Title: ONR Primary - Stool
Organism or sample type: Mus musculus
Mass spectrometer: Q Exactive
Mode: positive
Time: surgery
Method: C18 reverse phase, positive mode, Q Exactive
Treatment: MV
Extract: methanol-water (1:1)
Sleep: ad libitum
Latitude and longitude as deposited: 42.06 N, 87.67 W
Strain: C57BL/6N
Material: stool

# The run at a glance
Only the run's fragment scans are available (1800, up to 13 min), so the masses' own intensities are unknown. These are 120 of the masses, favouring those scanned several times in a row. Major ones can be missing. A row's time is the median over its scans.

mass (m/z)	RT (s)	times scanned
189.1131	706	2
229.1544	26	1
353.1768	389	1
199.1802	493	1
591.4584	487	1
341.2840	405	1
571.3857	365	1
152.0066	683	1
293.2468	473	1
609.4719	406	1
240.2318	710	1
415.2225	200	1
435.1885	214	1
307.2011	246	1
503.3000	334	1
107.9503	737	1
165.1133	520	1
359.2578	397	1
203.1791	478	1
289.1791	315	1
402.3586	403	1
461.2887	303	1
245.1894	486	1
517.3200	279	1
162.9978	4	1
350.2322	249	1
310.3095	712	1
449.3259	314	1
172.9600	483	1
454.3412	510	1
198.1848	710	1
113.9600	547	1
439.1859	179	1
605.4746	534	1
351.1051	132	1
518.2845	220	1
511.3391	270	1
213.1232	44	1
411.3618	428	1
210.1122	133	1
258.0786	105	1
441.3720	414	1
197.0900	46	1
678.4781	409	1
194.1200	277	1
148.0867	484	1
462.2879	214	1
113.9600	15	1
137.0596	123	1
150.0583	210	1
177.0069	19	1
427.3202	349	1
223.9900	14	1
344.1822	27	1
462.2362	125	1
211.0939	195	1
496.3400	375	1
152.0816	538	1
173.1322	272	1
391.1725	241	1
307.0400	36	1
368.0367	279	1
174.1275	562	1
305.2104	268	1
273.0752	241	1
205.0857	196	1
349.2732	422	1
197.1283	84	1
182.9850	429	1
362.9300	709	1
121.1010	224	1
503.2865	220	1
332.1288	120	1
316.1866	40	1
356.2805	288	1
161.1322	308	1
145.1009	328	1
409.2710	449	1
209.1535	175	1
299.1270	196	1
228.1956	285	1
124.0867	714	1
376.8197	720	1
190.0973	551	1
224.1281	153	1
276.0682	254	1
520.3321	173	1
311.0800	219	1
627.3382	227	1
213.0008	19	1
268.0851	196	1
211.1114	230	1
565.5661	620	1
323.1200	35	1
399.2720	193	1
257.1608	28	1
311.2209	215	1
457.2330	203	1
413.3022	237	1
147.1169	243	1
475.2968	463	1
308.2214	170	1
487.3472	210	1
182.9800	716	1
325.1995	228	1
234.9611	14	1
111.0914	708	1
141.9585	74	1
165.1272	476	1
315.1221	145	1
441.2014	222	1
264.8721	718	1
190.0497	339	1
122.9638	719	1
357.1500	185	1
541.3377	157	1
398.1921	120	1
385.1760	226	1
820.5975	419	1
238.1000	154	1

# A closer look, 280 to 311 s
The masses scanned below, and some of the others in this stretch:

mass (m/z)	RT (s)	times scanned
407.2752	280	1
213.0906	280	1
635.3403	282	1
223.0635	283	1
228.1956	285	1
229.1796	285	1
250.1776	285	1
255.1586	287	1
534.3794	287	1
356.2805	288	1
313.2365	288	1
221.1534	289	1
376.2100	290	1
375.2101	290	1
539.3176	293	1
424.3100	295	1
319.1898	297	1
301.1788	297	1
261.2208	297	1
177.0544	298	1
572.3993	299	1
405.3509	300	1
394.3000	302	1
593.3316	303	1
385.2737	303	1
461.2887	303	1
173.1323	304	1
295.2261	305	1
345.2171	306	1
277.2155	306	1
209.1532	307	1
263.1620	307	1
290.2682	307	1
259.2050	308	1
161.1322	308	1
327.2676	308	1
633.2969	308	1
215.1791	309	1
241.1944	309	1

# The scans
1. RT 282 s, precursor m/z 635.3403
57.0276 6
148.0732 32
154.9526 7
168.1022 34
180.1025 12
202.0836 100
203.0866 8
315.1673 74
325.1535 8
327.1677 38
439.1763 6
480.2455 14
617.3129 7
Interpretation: Ion formula probably C33H48N4NaO7+.

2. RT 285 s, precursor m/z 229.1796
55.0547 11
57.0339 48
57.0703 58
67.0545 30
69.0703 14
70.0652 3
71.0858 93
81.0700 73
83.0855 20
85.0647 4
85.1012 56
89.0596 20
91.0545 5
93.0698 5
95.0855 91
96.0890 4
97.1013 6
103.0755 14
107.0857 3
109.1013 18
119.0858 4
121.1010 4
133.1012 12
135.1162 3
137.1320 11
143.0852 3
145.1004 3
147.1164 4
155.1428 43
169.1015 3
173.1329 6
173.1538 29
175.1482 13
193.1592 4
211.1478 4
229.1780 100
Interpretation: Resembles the [M+H-H2O]+ spectrum of MG 12:0 (m/z 257.2111); the precursor differs by -C2H4. That gives C13H25O3+. The formula is firmer than the structure.

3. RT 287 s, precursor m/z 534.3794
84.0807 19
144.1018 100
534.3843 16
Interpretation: Ion formula probably C31H52NO6+. A better scan would help confirm this.

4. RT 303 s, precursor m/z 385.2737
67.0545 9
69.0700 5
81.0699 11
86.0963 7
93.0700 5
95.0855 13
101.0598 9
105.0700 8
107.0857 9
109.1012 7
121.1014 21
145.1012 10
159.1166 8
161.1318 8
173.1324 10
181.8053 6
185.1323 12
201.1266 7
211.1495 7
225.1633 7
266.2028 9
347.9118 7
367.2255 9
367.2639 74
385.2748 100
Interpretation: Ion formula C25H37O3+; adduct and structure open. Class: Steroids and steroid derivatives.

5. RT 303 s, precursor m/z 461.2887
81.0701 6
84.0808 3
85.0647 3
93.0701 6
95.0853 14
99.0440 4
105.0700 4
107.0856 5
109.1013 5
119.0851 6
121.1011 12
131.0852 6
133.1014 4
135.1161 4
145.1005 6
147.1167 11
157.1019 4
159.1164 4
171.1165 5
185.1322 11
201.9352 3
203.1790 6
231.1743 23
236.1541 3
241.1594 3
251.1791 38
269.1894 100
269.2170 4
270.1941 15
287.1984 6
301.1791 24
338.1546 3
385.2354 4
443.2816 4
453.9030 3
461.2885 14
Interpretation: Ion formula C27H41O6+; adduct and structure open. Class: Steroids and steroid derivatives.

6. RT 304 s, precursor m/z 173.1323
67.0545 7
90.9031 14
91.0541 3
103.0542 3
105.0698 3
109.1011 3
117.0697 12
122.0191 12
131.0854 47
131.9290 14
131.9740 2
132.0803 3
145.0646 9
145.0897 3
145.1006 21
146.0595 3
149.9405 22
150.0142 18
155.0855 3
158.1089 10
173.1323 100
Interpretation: Ion formula C13H17+; adduct and structure open.
Structure candidates, most likely first: 0.09 1,4,4-trimethyl-2,3-dihydronaphthalen-1-ol, CC1(C)CCC(C)(O)c2ccccc21 as [M+H-H2O]+; 0.06 1,1,6-Trimethyl-1,2-dihydronaphthalene, Cc1ccc2c(c1)C=CCC2(C)C as [M+H]+; 0.05 2-(5,6,7,8-tetrahydronaphthalen-2-yl)propan-2-ol, CC(C)(O)c1ccc2c(c1)CCCC2 as [M+H-H2O]+; 0.80 something else

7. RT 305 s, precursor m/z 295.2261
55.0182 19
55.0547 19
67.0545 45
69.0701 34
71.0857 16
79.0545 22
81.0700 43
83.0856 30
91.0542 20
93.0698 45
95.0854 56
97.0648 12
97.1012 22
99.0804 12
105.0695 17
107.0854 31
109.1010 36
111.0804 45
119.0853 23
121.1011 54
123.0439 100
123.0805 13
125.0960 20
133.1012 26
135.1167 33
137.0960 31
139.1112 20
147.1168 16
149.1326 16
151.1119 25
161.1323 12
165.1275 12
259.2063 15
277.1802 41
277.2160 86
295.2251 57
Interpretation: C18H31O3+; most likely C18H30O3 as [M+H]+. No structure assigned.

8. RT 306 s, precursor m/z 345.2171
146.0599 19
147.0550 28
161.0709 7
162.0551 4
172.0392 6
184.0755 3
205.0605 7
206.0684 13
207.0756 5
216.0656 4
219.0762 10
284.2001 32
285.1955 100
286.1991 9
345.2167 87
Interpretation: C20H29N2O3+; most likely C20H28N2O3 as [M+H]+. No structure assigned.

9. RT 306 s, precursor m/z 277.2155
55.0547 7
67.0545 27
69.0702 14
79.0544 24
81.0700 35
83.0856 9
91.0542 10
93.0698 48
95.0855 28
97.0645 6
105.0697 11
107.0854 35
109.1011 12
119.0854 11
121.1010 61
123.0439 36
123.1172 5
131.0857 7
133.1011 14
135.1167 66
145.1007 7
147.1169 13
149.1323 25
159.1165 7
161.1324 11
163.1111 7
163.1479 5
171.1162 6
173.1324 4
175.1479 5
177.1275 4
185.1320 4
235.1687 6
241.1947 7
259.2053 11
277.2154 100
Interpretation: Appears at about the same time as scan 7, and the two masses fit one molecule, C18H30O3, as [M+H]+ there and [M+H-H2O]+ here. The ion is then C18H29O2+.

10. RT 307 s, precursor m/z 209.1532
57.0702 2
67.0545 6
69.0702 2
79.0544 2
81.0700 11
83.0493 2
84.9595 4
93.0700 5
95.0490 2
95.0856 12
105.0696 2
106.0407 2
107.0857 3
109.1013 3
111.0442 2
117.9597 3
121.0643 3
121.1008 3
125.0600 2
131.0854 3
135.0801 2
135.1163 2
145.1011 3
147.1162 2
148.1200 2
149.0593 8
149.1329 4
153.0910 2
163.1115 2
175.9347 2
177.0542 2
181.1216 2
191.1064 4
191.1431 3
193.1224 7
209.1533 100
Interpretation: Ion formula C13H21O2+; adduct and structure open.

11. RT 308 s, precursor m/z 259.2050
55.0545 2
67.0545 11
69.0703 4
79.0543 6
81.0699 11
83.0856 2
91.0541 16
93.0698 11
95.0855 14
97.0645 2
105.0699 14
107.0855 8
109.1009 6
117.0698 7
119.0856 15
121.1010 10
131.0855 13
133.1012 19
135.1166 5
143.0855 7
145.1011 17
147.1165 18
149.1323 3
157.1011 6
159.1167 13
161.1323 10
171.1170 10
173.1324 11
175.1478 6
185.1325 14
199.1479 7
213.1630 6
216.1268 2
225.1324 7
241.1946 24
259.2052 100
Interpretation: Comes out with scan 7, and the two masses fit one molecule, C18H30O3, as [M+H]+ there and [M+H-2H2O]+ here. That would make the ion C18H27O+.

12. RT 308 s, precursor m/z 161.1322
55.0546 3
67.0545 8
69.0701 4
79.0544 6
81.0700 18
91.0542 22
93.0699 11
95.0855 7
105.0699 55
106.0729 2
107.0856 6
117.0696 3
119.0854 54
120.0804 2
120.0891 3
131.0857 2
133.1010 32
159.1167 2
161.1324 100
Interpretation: Ion formula C12H17+; adduct and structure open.

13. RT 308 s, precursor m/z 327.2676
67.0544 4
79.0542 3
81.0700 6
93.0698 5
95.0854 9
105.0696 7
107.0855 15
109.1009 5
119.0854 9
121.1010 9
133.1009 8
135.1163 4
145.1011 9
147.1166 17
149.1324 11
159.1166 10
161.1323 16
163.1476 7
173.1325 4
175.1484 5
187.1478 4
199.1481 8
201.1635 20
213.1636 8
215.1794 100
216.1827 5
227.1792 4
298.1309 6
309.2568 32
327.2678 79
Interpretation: Ion formula C23H35O+; adduct and structure open. Class: Steroids and steroid derivatives.

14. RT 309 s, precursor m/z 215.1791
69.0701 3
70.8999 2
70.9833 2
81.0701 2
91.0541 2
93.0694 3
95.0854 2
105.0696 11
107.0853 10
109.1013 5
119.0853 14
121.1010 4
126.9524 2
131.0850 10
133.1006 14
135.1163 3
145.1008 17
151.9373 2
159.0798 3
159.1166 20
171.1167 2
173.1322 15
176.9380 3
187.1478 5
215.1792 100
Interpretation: Ion formula C16H23+; adduct and structure open.

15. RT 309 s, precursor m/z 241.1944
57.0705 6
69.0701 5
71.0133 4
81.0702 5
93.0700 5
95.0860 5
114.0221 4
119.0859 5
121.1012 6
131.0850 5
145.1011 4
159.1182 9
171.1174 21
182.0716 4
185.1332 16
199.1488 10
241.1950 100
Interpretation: Ion formula C18H25+; adduct and structure open.
Structure candidates, most likely first: 0.07 CC1C2C3C4CC5CC6C7C(C)C2(C1(C)C)C73C564 as [M+H]+; 0.05 CC(=O)C=CC=C(C)C=CC1C(C)=CCCC1(C)C as [M+H-H2O]+; 0.88 something else

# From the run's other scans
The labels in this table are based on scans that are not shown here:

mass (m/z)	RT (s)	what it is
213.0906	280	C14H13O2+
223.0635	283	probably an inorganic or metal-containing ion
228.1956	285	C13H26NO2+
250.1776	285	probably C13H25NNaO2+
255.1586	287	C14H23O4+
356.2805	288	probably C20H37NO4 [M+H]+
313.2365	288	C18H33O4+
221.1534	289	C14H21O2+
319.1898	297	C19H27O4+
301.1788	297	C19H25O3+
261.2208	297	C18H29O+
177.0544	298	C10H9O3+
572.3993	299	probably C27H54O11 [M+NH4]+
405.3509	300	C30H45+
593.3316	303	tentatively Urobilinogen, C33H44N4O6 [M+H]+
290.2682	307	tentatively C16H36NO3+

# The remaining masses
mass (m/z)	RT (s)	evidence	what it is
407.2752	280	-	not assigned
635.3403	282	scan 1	tentatively C33H48N4NaO7+
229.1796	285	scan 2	C13H25O3+
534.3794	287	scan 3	tentatively C31H52NO6+
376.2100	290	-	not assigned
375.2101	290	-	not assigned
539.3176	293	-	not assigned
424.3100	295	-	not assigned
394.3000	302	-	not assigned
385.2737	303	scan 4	C25H37O3+
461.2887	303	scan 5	C27H41O6+
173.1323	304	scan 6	C13H17+
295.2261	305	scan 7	probably C18H30O3 [M+H]+
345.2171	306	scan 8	probably C20H28N2O3 [M+H]+
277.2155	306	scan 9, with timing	probably [M+H-H2O]+ of the molecule that gives 295.2261 (C18H30O3)
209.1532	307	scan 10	C13H21O2+
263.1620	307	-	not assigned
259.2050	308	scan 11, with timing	probably [M+H-2H2O]+ of the molecule that gives 295.2261 (C18H30O3)
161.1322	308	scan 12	C12H17+
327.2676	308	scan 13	C23H35O+
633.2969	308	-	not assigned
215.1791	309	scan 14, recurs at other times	C16H23+ (perhaps background, or a peak's tail)
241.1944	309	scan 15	C18H25+

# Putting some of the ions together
- At 305 s, 3 masses probably come from one molecule, C18H30O3: 295.2261 [M+H]+, 277.2155 [M+H-H2O]+ and 259.2050 [M+H-2H2O]+.